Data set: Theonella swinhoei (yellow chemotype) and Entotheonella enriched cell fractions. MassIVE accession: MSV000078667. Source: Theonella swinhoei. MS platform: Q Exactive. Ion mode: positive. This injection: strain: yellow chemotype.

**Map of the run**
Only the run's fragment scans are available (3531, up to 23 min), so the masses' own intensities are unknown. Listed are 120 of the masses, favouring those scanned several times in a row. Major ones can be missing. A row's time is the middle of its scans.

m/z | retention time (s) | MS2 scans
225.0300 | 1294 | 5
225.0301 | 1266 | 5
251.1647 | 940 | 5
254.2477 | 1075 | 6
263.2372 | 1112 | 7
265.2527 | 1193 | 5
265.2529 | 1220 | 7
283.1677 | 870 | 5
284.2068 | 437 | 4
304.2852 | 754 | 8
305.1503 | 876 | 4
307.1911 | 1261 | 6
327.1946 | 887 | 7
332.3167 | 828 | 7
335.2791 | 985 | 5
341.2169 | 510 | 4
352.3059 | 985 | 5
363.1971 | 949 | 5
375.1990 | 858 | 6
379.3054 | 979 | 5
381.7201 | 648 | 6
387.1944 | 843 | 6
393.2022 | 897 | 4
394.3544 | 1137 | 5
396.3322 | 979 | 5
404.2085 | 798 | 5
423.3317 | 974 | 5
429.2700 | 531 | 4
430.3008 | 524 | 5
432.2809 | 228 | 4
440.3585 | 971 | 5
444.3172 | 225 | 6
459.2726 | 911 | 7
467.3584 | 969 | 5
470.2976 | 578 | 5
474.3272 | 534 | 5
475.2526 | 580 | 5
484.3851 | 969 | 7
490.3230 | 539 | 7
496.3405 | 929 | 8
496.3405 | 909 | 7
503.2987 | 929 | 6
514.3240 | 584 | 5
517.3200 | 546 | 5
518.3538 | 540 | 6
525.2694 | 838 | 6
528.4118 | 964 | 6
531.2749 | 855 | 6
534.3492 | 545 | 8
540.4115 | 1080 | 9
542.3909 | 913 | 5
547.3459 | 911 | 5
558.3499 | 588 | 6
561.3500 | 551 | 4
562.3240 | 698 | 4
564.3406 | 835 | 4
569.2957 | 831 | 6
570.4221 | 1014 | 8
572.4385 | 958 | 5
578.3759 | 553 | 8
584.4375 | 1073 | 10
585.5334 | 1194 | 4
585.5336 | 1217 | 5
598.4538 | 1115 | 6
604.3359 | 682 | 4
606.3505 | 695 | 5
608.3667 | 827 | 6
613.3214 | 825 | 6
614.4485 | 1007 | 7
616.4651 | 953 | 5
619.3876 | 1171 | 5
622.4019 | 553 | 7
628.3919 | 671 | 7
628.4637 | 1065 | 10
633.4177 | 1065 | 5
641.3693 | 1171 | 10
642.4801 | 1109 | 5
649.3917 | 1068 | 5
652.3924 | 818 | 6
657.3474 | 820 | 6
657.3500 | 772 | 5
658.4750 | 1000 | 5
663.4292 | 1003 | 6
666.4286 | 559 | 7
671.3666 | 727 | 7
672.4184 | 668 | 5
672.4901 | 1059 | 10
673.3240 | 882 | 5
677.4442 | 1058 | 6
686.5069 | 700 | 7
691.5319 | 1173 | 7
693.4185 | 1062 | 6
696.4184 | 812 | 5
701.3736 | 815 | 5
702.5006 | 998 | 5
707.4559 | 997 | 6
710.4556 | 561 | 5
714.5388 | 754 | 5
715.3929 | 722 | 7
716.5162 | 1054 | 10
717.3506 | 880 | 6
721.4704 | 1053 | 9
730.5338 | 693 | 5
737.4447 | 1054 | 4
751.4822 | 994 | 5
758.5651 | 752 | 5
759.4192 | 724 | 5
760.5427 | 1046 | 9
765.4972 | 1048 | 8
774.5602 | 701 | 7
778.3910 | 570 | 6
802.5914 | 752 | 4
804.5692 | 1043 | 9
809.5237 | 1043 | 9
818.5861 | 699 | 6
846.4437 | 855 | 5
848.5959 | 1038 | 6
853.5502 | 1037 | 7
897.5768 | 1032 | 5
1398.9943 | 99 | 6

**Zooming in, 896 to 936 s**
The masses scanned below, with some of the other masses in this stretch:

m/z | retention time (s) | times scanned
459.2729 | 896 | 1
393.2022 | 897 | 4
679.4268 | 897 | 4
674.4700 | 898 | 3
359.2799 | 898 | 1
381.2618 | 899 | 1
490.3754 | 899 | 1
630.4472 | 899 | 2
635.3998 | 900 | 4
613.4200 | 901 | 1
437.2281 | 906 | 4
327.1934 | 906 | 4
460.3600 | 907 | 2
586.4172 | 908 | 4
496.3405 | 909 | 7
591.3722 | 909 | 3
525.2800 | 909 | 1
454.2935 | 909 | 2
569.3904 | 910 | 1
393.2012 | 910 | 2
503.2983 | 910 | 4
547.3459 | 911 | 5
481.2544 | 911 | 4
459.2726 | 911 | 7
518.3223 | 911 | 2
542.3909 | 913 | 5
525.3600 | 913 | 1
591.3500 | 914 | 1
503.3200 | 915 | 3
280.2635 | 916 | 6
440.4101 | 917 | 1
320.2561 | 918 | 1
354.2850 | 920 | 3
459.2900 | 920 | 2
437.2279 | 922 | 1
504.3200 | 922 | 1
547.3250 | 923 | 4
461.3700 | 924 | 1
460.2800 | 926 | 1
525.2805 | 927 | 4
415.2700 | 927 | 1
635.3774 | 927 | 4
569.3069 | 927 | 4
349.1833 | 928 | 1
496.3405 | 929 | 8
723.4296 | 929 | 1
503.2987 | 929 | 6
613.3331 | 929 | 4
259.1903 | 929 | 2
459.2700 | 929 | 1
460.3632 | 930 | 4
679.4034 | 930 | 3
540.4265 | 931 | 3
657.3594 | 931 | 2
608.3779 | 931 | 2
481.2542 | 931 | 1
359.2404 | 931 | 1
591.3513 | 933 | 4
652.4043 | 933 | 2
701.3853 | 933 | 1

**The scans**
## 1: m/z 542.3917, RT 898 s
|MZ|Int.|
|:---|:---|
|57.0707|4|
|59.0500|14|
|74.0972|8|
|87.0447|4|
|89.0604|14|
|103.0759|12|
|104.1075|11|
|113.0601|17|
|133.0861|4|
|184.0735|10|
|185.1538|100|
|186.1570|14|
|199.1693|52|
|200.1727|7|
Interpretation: [M+NH4]+ of C26H52O10, probably CCCCCCCCC(=O)OCCOCCOCCOCCOCCOCCOCCOCCOC. Likely class: Fatty Acyls.
Peaks: m/z 57.0707 C4H9+ (*CCCC) | m/z 59.0500 C3H7O+ | m/z 87.0447 C4H7O2+ | m/z 89.0604 C4H9O2+ (*COCCOC) | m/z 103.0759 C5H11O2+ (*CCOCCOC) | m/z 113.0601 C6H9O2+ | m/z 185.1538 C11H21O2+ (*CCOC(=O)CCCCCCCC) | m/z 199.1693 C12H23O2+
Structure candidates for C26H52O10 [M+NH4]+, most likely first: CCCCCCCCC(=O)OCCOCCOCCOCCOCCOCCOCCOCCOC (70%) | none of these (30%)

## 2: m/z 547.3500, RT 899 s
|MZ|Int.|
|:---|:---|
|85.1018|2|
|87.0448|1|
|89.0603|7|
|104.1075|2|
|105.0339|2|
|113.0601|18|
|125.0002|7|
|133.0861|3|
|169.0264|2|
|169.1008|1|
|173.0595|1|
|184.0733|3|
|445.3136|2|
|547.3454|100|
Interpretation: Comes out with scan 1, and together they fit one molecule, C26H52O10, as [M+NH4]+ there and [M+Na]+ here. Going by this scan only: Small ions: 104.1075 C5H14NO+, 89.0603 C4H9O2+, 87.0448 C4H7O2+, 85.1018 C6H13+. Commonly read as 89.0603 (polyethylene glycol unit), though other structures fit.

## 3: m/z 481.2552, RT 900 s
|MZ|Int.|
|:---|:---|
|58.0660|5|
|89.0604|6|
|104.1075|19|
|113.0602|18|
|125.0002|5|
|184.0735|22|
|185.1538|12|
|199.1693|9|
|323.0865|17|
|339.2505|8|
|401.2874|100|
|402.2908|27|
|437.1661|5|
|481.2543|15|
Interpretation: [M+Na]+ of C20H43O9P; a weak lead is CCCCCCCCCCOCCOCCOCCOCCOCCOP(=O)(O)O or something close to it. Likely class: Organic phosphoric acids and derivatives.
Peaks: m/z 89.0604 C4H9O2+ | m/z 113.0602 C6H9O2+ | m/z 185.1538 C11H21O2+ | m/z 199.1693 C12H23O2+ | m/z 323.0865 C10H21NaO8P+ (C10H22O lost) | m/z 339.2505 C18H36NaO4+ (C2H7O5P lost) | m/z 401.2874 C20H42NaO6+ (HPO3 lost) | m/z 481.2543 C20H43NaO9P+ precursor

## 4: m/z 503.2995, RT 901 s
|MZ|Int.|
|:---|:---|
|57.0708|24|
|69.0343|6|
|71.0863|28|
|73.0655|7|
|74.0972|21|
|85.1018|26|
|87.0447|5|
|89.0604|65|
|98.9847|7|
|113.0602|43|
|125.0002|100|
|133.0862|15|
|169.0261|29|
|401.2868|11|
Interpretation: [M+H]+ of C22H47O10P; a weak lead is CCCCCCCCCCOCCOCCOCCOCCOCCOCCOP(=O)(O)O or something close to it. A better scan would help confirm this.
Peaks: m/z 57.0708 C4H9+ | m/z 69.0343 C4H5O+ | m/z 71.0863 C5H11+ | m/z 73.0655 C4H9O+ | m/z 85.1018 C6H13+ | m/z 87.0447 C4H7O2+ | m/z 89.0604 C4H9O2+ | m/z 98.9847 H4O4P+ | m/z 113.0602 C6H9O2+ | m/z 125.0002 C2H6O4P+ | m/z 169.0261 C4H10O5P+

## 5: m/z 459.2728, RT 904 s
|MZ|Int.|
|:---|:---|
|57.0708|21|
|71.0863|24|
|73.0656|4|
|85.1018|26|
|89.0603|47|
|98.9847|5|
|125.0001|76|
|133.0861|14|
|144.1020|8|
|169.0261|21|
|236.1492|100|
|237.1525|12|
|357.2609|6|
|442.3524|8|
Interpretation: Appears at about the same time as scan 3, and the two masses fit one molecule, C20H43O9P, as [M+Na]+ there and [M+H]+ here. So this ion is probably C20H44O9P+.
Peaks: m/z 57.0708 C4H9+ | m/z 71.0863 C5H11+ | m/z 73.0656 C4H9O+ | m/z 85.1018 C6H13+ | m/z 89.0603 C4H9O2+ | m/z 98.9847 H4O4P+ | m/z 125.0001 C2H6O4P+ | m/z 169.0261 C4H10O5P+
Structure candidates for C20H43O9P [M+H]+, most likely first: CCCCCCCCCCOCCOCCOCCOCCOCCOP(=O)(O)O (45%) | none of these (55%)

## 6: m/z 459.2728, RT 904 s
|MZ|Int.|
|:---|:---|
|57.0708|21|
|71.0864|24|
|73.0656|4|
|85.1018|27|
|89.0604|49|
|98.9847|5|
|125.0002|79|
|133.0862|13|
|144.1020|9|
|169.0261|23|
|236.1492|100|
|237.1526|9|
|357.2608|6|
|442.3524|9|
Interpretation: Appears at about the same time as scan 3, and together they fit one molecule, C20H43O9P, as [M+Na]+ there and [M+H]+ here. The ion is then C20H44O9P+.
Peaks: m/z 57.0708 C4H9+ | m/z 71.0864 C5H11+ | m/z 73.0656 C4H9O+ | m/z 85.1018 C6H13+ | m/z 89.0604 C4H9O2+ | m/z 98.9847 H4O4P+ | m/z 125.0002 C2H6O4P+ | m/z 169.0261 C4H10O5P+
Structure candidates for C20H43O9P [M+H]+, most likely first: CCCCCCCCCCOCCOCCOCCOCCOCCOP(=O)(O)O (45%) | none of these (55%)

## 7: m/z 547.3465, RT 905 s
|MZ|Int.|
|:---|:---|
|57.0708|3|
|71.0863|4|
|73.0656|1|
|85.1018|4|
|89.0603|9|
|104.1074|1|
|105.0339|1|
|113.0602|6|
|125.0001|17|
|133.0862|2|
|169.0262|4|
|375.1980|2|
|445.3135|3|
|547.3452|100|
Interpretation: Appears at about the same time as scan 1, and the two masses fit one molecule, C26H52O10, as [M+NH4]+ there and [M+Na]+ here. From this scan alone: Small ions: 113.0602 C6H9O2+, 104.1074 C5H14NO+, 89.0603 C4H9O2+, 85.1018 C6H13+, 73.0656 C4H9O+, 71.0863 C5H11+, 57.0708 C4H9+. Commonly read as 89.0603 (polyethylene glycol unit), though other structures fit.

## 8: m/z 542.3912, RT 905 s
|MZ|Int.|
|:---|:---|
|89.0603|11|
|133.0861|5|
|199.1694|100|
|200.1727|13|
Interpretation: [M+NH4]+ of C26H52O10, probably CCCCCCCCCC(=O)OCCOCCOCCOCCOCCOCCOCCOCCO.
Peaks: m/z 89.0603 C4H9O2+ (*CCOCCO) | m/z 199.1694 C12H23O2+ (*CCOC(=O)CCCCCCCCC)
Structure candidates for C26H52O10 [M+NH4]+, most likely first: CCCCCCCCCC(=O)OCCOCCOCCOCCOCCOCCOCCOCCO (70%) | none of these (30%)

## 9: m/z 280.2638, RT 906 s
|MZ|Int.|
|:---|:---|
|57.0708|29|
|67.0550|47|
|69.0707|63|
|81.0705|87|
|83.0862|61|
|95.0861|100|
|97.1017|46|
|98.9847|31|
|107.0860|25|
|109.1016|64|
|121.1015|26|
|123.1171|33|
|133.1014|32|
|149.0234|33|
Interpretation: The ion is C18H34NO+. Likely class: Fatty Acyls.
Peaks: m/z 57.0708 C4H9+ | m/z 67.0550 C5H7+ | m/z 69.0707 C5H9+ | m/z 81.0705 C6H9+ (C12H25NO lost) | m/z 83.0862 C6H11+ (C12H23NO lost) | m/z 95.0861 C7H11+ (C11H23NO lost) | m/z 97.1017 C7H13+ (C11H21NO lost) | m/z 107.0860 C8H11+ (C10H23NO lost) | m/z 109.1016 C8H13+ (C10H21NO lost) | m/z 121.1015 C9H13+ (C9H21NO lost) | m/z 123.1171 C9H15+ (C9H19NO lost)

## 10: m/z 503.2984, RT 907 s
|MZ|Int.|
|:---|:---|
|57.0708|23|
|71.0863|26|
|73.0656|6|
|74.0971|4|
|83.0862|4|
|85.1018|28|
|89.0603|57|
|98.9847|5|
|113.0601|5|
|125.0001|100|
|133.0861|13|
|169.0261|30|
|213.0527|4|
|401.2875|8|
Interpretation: [M+H]+ of C22H47O10P; a weak lead is CCCCCCCCCCOCCOCCOCCOCCOCCOCCOP(=O)(O)O or something close to it.
Peaks: m/z 57.0708 C4H9+ | m/z 71.0863 C5H11+ | m/z 73.0656 C4H9O+ | m/z 85.1018 C6H13+ | m/z 89.0603 C4H9O2+ | m/z 98.9847 H4O4P+ | m/z 113.0601 C6H9O2+ | m/z 125.0001 C2H6O4P+ | m/z 169.0261 C4H10O5P+

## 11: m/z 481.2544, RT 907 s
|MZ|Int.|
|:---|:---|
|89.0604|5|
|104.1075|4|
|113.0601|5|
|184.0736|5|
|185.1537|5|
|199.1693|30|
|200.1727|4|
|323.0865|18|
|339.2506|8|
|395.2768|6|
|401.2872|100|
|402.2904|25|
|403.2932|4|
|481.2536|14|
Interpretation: [M+Na]+ of C20H43O9P; a weak lead is CCCCCCCCCCOCCOCCOCCOCCOCCOP(=O)(O)O or something close to it. Likely class: Organic phosphoric acids and derivatives.
Peaks: m/z 89.0604 C4H9O2+ | m/z 113.0601 C6H9O2+ | m/z 185.1537 C11H21O2+ | m/z 199.1693 C12H23O2+ | m/z 323.0865 C10H21NaO8P+ (C10H22O lost) | m/z 339.2506 C18H36NaO4+ (C2H7O5P lost) | m/z 401.2872 C20H42NaO6+ (HPO3 lost) | m/z 481.2536 C20H43NaO9P+ precursor

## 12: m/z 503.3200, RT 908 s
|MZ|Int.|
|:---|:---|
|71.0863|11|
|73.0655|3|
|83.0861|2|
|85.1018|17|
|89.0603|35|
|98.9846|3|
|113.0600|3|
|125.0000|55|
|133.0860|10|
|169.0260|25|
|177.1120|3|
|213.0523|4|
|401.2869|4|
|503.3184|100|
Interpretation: Small ions: 89.0603 C4H9O2+, 85.1018 C6H13+, 71.0863 C5H11+. Commonly read as 89.0603 (polyethylene glycol unit), though other structures fit.

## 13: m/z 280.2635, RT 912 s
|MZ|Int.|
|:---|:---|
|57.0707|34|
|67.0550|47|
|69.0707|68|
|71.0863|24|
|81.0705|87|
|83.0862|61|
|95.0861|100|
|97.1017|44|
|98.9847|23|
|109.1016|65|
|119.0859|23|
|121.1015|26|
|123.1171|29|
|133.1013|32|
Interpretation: The ion is C18H34NO+. Likely class: Fatty Acyls.
Peaks: m/z 57.0707 C4H9+ | m/z 67.0550 C5H7+ | m/z 69.0707 C5H9+ | m/z 71.0863 C5H11+ | m/z 81.0705 C6H9+ (C12H25NO lost) | m/z 83.0862 C6H11+ (C12H23NO lost) | m/z 95.0861 C7H11+ (C11H23NO lost) | m/z 97.1017 C7H13+ (C11H21NO lost) | m/z 109.1016 C8H13+ (C10H21NO lost) | m/z 119.0859 C9H11+ | m/z 121.1015 C9H13+ (C9H21NO lost) | m/z 123.1171 C9H15+ (C9H19NO lost)

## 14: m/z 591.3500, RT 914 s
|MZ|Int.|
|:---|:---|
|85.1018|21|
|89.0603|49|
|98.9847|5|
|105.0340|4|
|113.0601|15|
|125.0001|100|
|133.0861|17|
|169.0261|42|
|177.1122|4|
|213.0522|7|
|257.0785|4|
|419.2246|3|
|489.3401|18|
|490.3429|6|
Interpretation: Ion formula probably C26H56O12P+. This ion alone may not settle the call.
Peaks: m/z 85.1018 C6H13+ | m/z 89.0603 C4H9O2+ | m/z 98.9847 H4O4P+ | m/z 113.0601 C6H9O2+ | m/z 125.0001 C2H6O4P+ | m/z 169.0261 C4H10O5P+ | m/z 213.0522 C6H14O6P+ | m/z 257.0785 C8H18O7P+

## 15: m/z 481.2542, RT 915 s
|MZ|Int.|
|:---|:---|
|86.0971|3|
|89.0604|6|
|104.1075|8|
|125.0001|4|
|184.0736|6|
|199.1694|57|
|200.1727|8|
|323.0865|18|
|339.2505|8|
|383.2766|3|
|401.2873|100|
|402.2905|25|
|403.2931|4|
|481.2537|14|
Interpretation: [M+Na]+ of C20H43O9P; a weak lead is CCCCCCCCCCOCCOCCOCCOCCOCCOP(=O)(O)O or something close to it. Likely class: Organic phosphoric acids and derivatives.
Peaks: m/z 89.0604 C4H9O2+ | m/z 199.1694 C12H23O2+ | m/z 323.0865 C10H21NaO8P+ (C10H22O lost) | m/z 339.2505 C18H36NaO4+ (C2H7O5P lost) | m/z 401.2873 C20H42NaO6+ (HPO3 lost) | m/z 481.2537 C20H43NaO9P+ precursor

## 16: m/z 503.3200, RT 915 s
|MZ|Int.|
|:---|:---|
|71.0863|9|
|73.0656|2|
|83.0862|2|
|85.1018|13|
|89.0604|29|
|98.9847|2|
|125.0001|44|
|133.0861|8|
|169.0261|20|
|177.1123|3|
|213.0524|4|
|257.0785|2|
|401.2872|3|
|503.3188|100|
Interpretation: Small ions: 89.0604 C4H9O2+, 85.1018 C6H13+, 71.0863 C5H11+. Commonly read as 89.0604 (polyethylene glycol unit), though other structures fit.

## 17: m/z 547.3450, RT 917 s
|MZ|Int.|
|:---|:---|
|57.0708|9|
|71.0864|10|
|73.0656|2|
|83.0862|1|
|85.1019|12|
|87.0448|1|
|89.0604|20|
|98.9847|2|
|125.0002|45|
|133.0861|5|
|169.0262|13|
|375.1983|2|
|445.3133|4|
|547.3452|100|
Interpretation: This mass peaks at the same time as that of scan 1, and together they fit one molecule, C26H52O10, as [M+NH4]+ there and [M+Na]+ here. That would make the ion C26H52NaO10+.
Peaks: m/z 57.0708 C4H9+ | m/z 71.0864 C5H11+ | m/z 73.0656 C4H9O+ | m/z 85.1019 C6H13+ | m/z 89.0604 C4H9O2+ | m/z 445.3133 C22H46NaO7+ (C4H6O3 lost) | m/z 547.3452 C26H52NaO10+ precursor

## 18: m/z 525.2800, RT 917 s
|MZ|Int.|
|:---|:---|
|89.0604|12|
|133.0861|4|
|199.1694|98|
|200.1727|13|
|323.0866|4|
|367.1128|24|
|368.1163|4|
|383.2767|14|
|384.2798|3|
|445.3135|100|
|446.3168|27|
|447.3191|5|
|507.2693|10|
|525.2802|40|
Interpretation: [M+Na]+ of C22H47O10P; a weak lead is CCCCCCCCCCOCCOCCOCCOCCOCCOCCOP(=O)(O)O or something close to it.
Peaks: m/z 89.0604 C4H9O2+ | m/z 199.1694 C12H23O2+ | m/z 323.0866 C10H21NaO8P+ | m/z 367.1128 C12H25NaO9P+ (C10H22O lost) | m/z 383.2767 C20H40NaO5+ (C2H7O5P lost) | m/z 445.3135 C22H46NaO7+ (HPO3 lost) | m/z 507.2693 C22H45NaO9P+ (H2O lost) | m/z 525.2802 C22H47NaO10P+ precursor

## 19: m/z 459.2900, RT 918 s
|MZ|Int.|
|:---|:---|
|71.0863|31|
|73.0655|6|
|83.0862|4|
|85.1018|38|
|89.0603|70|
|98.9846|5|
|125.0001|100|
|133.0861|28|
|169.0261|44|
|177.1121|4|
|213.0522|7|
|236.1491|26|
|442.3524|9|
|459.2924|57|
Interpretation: Small ions: 89.0603 C4H9O2+, 85.1018 C6H13+, 73.0655 C4H9O+, 71.0863 C5H11+. Commonly read as 89.0603 (polyethylene glycol unit), though other structures fit.

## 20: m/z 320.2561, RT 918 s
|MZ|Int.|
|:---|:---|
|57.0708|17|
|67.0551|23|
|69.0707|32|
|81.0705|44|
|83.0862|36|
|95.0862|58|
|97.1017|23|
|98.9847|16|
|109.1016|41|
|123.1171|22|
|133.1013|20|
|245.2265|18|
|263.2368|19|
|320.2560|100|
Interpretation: Small ions: 123.1171 C9H15+, 109.1016 C8H13+, 97.1017 C7H13+, 95.0862 C7H11+, 83.0862 C6H11+, 81.0705 C6H9+, 69.0707 C5H9+, 67.0551 C5H7+, 57.0708 C4H9+.

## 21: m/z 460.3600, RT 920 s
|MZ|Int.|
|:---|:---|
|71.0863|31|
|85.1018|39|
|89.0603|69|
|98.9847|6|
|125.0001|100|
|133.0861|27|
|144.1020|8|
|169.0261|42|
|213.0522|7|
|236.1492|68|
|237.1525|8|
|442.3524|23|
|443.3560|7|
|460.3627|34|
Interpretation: Neutral losses: H2O to 442.3524. Small ions: 89.0603 C4H9O2+, 85.1018 C6H13+, 71.0863 C5H11+. Commonly read as 89.0603 (polyethylene glycol unit), though other structures fit.

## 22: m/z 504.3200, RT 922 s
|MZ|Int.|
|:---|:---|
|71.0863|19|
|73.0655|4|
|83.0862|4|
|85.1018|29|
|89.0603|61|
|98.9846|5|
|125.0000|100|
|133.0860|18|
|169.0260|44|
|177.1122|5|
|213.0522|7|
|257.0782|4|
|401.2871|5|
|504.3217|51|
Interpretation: Small ions: 89.0603 C4H9O2+, 85.1018 C6H13+, 71.0863 C5H11+. Commonly read as 89.0603 (polyethylene glycol unit), though other structures fit.

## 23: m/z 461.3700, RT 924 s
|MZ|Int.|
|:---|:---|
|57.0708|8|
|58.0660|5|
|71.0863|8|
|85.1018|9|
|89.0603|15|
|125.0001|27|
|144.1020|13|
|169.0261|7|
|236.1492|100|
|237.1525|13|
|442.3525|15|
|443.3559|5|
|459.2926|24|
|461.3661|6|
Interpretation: Small ions: 89.0603 C4H9O2+, 85.1018 C6H13+, 71.0863 C5H11+, 57.0708 C4H9+. Commonly read as 89.0603 (polyethylene glycol unit), though other structures fit.

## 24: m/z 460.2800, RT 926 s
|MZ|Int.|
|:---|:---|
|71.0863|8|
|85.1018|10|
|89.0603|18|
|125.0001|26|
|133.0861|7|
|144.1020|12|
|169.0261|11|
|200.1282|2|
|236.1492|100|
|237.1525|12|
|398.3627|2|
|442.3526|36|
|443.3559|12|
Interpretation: Small ions: 89.0603 C4H9O2+, 85.1018 C6H13+, 71.0863 C5H11+. Commonly read as 89.0603 (polyethylene glycol unit), though other structures fit.

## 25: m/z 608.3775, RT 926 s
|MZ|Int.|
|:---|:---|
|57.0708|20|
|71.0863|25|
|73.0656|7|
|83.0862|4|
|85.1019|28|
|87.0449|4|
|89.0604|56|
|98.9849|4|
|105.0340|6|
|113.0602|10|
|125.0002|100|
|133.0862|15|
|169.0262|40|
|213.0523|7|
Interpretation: Ion C26H59NO12P+, likely [M+NH4]+ of C26H55O12P; structure open.
Peaks: m/z 57.0708 C4H9+ | m/z 71.0863 C5H11+ | m/z 73.0656 C4H9O+ | m/z 85.1019 C6H13+ | m/z 87.0449 C4H7O2+ | m/z 89.0604 C4H9O2+ | m/z 105.0340 C7H5O+ | m/z 113.0602 C6H9O2+ | m/z 125.0002 C2H6O4P+ | m/z 169.0262 C4H10O5P+ | m/z 213.0523 C6H14O6P+
Structure candidates for C26H55O12P [M+NH4]+, most likely first: CCCCCCCCCCOCCOCCOCCOCCOCCOCCOCCOCCOP(=O)(O)O (in silico) (14%) | none of these (86%)

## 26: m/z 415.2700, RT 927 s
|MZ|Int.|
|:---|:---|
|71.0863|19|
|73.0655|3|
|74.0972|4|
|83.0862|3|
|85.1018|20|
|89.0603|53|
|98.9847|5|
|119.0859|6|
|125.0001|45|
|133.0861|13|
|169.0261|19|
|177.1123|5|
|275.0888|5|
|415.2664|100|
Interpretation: Small ions: 119.0859 C9H11+, 89.0603 C4H9O2+, 85.1018 C6H13+, 83.0862 C6H11+, 74.0972 C4H12N+, 73.0655 C4H9O+, 71.0863 C5H11+. Commonly read as 89.0603 (polyethylene glycol unit), though other structures fit.

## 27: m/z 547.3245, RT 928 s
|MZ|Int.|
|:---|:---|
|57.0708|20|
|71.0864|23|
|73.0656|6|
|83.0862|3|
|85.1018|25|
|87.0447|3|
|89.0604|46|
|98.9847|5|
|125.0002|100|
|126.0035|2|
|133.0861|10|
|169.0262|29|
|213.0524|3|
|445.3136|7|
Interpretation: Ion C24H52O11P+, likely [M+H]+ of C24H51O11P; structure open.
Peaks: m/z 57.0708 C4H9+ | m/z 71.0864 C5H11+ | m/z 73.0656 C4H9O+ | m/z 85.1018 C6H13+ | m/z 89.0604 C4H9O2+ | m/z 98.9847 H4O4P+ | m/z 125.0002 C2H6O4P+ | m/z 169.0262 C4H10O5P+
Structure candidates for C24H51O11P [M+H]+, most likely first: CCCCCCCCCCOCCOCCOCCOCCOCCOCCOCCOP(=O)(O)O (in silico) (21%) | none of these (79%)

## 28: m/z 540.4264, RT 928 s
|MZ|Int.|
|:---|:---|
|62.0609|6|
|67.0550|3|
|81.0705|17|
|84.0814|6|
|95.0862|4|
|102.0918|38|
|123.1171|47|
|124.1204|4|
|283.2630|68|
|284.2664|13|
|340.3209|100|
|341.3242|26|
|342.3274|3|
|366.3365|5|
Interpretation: Ion C31H58NO6+, likely [M+H]+ of C31H57NO6; structure open. Likely class: Fatty Acyls.
Peaks: m/z 62.0609 C2H8NO+ | m/z 81.0705 C6H9+ | m/z 84.0814 C5H10N+ | m/z 102.0918 C5H12NO+ | m/z 123.1171 C9H15+ | m/z 283.2630 C18H35O2+ | m/z 340.3209 C21H42NO2+ | m/z 366.3365 C23H44NO2+ (C8H14O4 lost)
Structure candidates for C31H57NO6 [M+H]+, most likely first: CCCCCCCCCCCCCCCC(=O)OCCN1C(C)(C)CC(OC(=O)CCC(=O)O)CC1(C)C (in silico) (23%) | none of these (77%)

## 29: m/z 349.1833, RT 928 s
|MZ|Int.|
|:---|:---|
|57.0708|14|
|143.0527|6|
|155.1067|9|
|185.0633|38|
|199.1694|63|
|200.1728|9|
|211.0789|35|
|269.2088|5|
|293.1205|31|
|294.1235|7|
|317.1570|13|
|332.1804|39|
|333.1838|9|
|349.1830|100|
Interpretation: Ion formula probably C20H29O3S+.
Peaks: m/z 57.0708 C4H9+ | m/z 143.0527 C7H11OS+ | m/z 155.1067 C9H15O2+ (C11H14OS lost) | m/z 185.0633 C9H13O2S+ (C11H16O lost) | m/z 199.1694 C12H23O2+ (C8H6OS lost) | m/z 211.0789 C11H15O2S+ (C9H14O lost) | m/z 293.1205 C16H21O3S+ (C4H8 lost) | m/z 317.1570 C19H25O2S+ (CH4O lost) | m/z 332.1804 C20H28O2S+• | m/z 349.1830 C20H29O3S+ precursor

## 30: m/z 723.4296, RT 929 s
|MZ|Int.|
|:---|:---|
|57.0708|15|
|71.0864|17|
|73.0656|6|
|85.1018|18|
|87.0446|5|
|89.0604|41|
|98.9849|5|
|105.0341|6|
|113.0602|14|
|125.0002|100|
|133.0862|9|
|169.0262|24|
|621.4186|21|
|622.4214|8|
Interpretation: Small ions: 113.0602 C6H9O2+, 89.0604 C4H9O2+, 87.0446 C4H7O2+, 85.1018 C6H13+, 73.0656 C4H9O+, 71.0864 C5H11+, 57.0708 C4H9+. Commonly read as 89.0604 (polyethylene glycol unit), though other structures fit.

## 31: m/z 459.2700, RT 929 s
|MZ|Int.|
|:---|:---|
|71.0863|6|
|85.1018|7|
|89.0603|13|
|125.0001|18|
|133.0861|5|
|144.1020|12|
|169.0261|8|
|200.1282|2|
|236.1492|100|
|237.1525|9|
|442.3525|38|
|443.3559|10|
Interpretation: Ion formula probably C20H44O9P+. A better scan would help confirm this. Much of the strong signal is not assigned to this ion.

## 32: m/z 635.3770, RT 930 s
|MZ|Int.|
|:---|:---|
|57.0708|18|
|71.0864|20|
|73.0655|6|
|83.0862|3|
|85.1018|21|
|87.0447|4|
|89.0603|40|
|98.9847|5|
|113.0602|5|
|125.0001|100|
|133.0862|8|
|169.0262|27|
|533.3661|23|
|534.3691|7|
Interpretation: Small ions: 89.0603 C4H9O2+, 85.1018 C6H13+, 73.0655 C4H9O+, 71.0864 C5H11+, 57.0708 C4H9+. Commonly read as 89.0603 (polyethylene glycol unit), though other structures fit. Ranked ion formulas (unconfirmed): C33H56NaO10+ 0.14.

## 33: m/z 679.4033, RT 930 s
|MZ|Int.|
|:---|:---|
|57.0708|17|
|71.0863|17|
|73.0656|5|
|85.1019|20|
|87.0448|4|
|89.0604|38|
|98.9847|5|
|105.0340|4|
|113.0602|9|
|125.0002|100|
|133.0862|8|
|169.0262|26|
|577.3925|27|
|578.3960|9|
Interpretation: Small ions: 113.0602 C6H9O2+, 89.0604 C4H9O2+, 85.1019 C6H13+, 73.0656 C4H9O+, 71.0863 C5H11+, 57.0708 C4H9+. Commonly read as 89.0604 (polyethylene glycol unit), though other structures fit.

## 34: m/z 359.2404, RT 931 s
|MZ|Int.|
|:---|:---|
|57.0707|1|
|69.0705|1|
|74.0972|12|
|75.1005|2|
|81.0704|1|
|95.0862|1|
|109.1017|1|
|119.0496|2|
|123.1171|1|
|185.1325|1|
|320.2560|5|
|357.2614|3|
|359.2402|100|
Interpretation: The ion is C17H36NaO6+. This ion alone may not settle the call.

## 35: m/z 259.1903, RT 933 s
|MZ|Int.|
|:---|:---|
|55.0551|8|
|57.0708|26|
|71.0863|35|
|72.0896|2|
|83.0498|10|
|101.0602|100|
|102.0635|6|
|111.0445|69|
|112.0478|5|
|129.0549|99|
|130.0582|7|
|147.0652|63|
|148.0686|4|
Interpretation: [M+H]+ of C14H26O4; probably Mono(2-ethylhexyl) adipate, CCCCC(CC)COC(=O)CCCCC(=O)O or a near isomer. Likely class: Fatty Acyls.
Peaks: m/z 55.0551 C4H7+ | m/z 57.0708 C4H9+ | m/z 71.0863 C5H11+ (C9H16O4 lost) | m/z 83.0498 C5H7O+ (C9H20O3 lost) | m/z 101.0602 C5H9O2+ (C9H18O2 lost) | m/z 111.0445 C6H7O2+ | m/z 129.0549 C6H9O3+ (C8H18O lost) | m/z 147.0652 C6H11O4+ (C8H16 lost)
Structure candidates for C14H26O4 [M+H]+, most likely first: Mono(2-ethylhexyl) adipate, CCCCC(CC)COC(=O)CCCCC(=O)O (40%) | Diisobutyl adipate, CC(C)COC(=O)CCCCC(=O)OCC(C)C (4%) | none of these (56%)

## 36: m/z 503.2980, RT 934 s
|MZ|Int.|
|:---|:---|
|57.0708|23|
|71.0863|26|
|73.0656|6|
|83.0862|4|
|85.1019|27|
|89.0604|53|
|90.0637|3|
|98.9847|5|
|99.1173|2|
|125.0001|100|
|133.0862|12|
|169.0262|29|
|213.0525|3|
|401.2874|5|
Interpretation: This mass peaks at the same time as that of scan 18, and together they fit one molecule, C22H47O10P, as [M+Na]+ there and [M+H]+ here. [M+H]+ of C22H47O10P; a weak lead is CCCCCCCCCCOCCOCCOCCOCCOCCOCCOP(=O)(O)O or something close to it.
Peaks: m/z 57.0708 C4H9+ | m/z 71.0863 C5H11+ | m/z 73.0656 C4H9O+ | m/z 85.1019 C6H13+ | m/z 89.0604 C4H9O2+ | m/z 98.9847 H4O4P+ | m/z 125.0001 C2H6O4P+ | m/z 169.0262 C4H10O5P+

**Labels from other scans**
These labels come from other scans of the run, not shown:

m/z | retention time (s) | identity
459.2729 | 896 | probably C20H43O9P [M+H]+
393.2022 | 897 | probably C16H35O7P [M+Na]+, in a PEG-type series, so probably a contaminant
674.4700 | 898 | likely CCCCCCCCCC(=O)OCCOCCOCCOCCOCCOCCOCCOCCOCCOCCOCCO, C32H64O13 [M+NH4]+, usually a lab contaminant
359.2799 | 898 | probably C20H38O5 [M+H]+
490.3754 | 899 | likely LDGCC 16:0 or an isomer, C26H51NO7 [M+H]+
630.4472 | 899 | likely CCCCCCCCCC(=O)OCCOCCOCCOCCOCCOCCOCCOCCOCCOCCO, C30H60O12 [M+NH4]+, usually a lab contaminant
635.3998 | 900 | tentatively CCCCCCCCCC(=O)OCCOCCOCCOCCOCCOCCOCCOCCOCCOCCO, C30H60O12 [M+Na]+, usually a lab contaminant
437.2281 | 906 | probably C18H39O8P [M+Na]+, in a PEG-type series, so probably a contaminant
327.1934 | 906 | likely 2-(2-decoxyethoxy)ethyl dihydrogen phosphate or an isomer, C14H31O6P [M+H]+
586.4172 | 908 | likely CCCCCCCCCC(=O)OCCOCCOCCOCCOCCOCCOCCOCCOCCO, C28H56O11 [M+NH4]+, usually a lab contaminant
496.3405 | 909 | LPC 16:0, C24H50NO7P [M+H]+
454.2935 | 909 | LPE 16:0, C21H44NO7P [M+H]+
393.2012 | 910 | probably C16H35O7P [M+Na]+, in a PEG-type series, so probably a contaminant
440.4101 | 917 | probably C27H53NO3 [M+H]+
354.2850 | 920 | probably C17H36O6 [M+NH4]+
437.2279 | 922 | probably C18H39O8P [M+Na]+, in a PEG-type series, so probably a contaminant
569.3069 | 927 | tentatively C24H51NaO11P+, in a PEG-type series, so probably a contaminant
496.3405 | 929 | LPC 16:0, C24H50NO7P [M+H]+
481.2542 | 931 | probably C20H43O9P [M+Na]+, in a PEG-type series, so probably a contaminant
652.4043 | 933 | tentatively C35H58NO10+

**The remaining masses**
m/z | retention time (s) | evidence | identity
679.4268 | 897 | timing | probably [M+Na]+ of the molecule that gives 674.4700 (C32H64O13), usually a lab contaminant
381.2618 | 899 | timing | probably [M+Na]+ of the molecule that gives 359.2799 (C20H38O5)
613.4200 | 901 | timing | probably [M+H]+ of the molecule that gives 630.4472 (C30H60O12), usually a lab contaminant
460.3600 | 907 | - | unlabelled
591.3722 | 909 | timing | probably [M+Na]+ of the molecule that gives 586.4172 (likely CCCCCCCCCC(=O)OCCOCCOCCOCCOCCOCCOCCOCCOCCO), usually a lab contaminant
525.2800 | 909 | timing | probably [M+Na]+ of the molecule that gives 503.2983 (tentatively CCCCCCCCCCOCCOCCOCCOCCOCCOCCOP(=O)(O)O or an isomer), usually a lab contaminant
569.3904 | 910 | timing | probably [M+H]+ of the molecule that gives 586.4172 (likely CCCCCCCCCC(=O)OCCOCCOCCOCCOCCOCCOCCOCCOCCO), usually a lab contaminant
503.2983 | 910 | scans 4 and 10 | tentatively CCCCCCCCCCOCCOCCOCCOCCOCCOCCOP(=O)(O)O or an isomer, C22H47O10P [M+H]+, usually a lab contaminant
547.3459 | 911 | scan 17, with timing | probably [M+Na]+ of the molecule that gives 542.3909 (likely CCCCCCCCC(=O)OCCOCCOCCOCCOCCOCCOCCOCCOC), usually a lab contaminant
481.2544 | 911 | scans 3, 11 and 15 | tentatively CCCCCCCCCCOCCOCCOCCOCCOCCOP(=O)(O)O or an isomer, C20H43O9P [M+Na]+, usually a lab contaminant
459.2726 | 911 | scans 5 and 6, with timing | probably [M+H]+ of the molecule that gives 481.2544 (tentatively CCCCCCCCCCOCCOCCOCCOCCOCCOP(=O)(O)O or an isomer), usually a lab contaminant
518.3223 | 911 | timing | probably [M+Na]+ of the molecule that gives 496.3405 (LPC 16:0)
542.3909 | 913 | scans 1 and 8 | likely CCCCCCCCC(=O)OCCOCCOCCOCCOCCOCCOCCOCCOC, C26H52O10 [M+NH4]+, usually a lab contaminant
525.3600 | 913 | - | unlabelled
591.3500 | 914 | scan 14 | tentatively C26H56O12P+
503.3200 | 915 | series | probably an ethoxylated polymer, one of a series 44.026 Da apart in neutral mass
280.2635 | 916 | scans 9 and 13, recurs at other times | C18H34NO+ (perhaps background, or a peak's tail)
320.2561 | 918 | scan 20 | unlabelled
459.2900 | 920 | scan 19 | unlabelled
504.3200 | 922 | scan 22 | unlabelled
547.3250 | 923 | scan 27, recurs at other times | probably C24H51O11P [M+H]+ (perhaps background, or a peak's tail)
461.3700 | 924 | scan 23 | unlabelled
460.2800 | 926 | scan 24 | unlabelled
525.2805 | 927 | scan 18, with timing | probably [M+Na]+ of the molecule that gives 503.2987 (tentatively CCCCCCCCCCOCCOCCOCCOCCOCCOCCOP(=O)(O)O or an isomer), usually a lab contaminant
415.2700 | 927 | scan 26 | unlabelled
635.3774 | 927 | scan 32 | unlabelled
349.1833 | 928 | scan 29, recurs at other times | tentatively C20H29O3S+ (perhaps background, or a peak's tail)
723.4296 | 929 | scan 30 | unlabelled
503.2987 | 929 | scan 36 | tentatively CCCCCCCCCCOCCOCCOCCOCCOCCOCCOP(=O)(O)O or an isomer, C22H47O10P [M+H]+, usually a lab contaminant
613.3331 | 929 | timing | probably [M+Na]+ of the molecule that gives 608.3779 (C26H55O12P)
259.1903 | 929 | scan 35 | likely Mono(2-ethylhexyl) adipate or an isomer, C14H26O4 [M+H]+, usually a lab contaminant
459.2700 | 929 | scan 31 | tentatively C20H44O9P+ (the spectrum may be mixed)
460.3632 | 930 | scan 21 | unlabelled
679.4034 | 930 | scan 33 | unlabelled
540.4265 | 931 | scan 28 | probably C31H57NO6 [M+H]+
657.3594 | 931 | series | probably an ethoxylated polymer, one of a series 44.026 Da apart in neutral mass
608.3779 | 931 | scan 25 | probably C26H55O12P [M+NH4]+
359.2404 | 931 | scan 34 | probably C17H36NaO6+
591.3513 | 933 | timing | probably [M+H]+ of the molecule that gives 608.3779 (C26H55O12P)
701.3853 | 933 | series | probably an ethoxylated polymer, one of a series 44.026 Da apart in neutral mass

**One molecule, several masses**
- At 898 s, 2 masses probably come from one molecule, likely CCCCCCCCCC(=O)OCCOCCOCCOCCOCCOCCOCCOCCOCCOCCOCCO (C32H64O13), usually a lab contaminant: 674.4700 [M+NH4]+ and 679.4268 [M+Na]+.
- At 898 s, 2 masses probably come from one molecule, C20H38O5: 359.2799 [M+H]+ and 381.2618 [M+Na]+.
- At 899 s, 2 masses probably come from one molecule, likely CCCCCCCCCC(=O)OCCOCCOCCOCCOCCOCCOCCOCCOCCOCCO (C30H60O12), usually a lab contaminant: 630.4472 [M+NH4]+ and 613.4200 [M+H]+.
- At 908 s, 3 masses probably come from one molecule, likely CCCCCCCCCC(=O)OCCOCCOCCOCCOCCOCCOCCOCCOCCO (C28H56O11), usually a lab contaminant: 586.4172 [M+NH4]+, 569.3904 [M+H]+ and 591.3722 [M+Na]+.
- At 909 s, 2 masses probably come from one molecule, LPC 16:0 (C24H50NO7P): 496.3405 [M+H]+ and 518.3223 [M+Na]+.
- At 910 s, 2 masses probably come from one molecule, tentatively CCCCCCCCCCOCCOCCOCCOCCOCCOCCOP(=O)(O)O or an isomer (C22H47O10P), usually a lab contaminant: 503.2983 [M+H]+ and 525.2800 [M+Na]+.
- At 911 s, 2 masses probably come from one molecule, tentatively CCCCCCCCCCOCCOCCOCCOCCOCCOP(=O)(O)O or an isomer (C20H43O9P), usually a lab contaminant: 481.2544 [M+Na]+ and 459.2726 [M+H]+.
- At 913 s, 2 masses probably come from one molecule, likely CCCCCCCCC(=O)OCCOCCOCCOCCOCCOCCOCCOCCOC (C26H52O10), usually a lab contaminant: 542.3909 [M+NH4]+ and 547.3459 [M+Na]+.
- At 929 s, 2 masses probably come from one molecule, tentatively CCCCCCCCCCOCCOCCOCCOCCOCCOCCOP(=O)(O)O or an isomer (C22H47O10P), usually a lab contaminant: 503.2987 [M+H]+ and 525.2805 [M+Na]+.
- At 931 s, 3 masses probably come from one molecule, C26H55O12P: 608.3779 [M+NH4]+, 591.3513 [M+H]+ and 613.3331 [M+Na]+.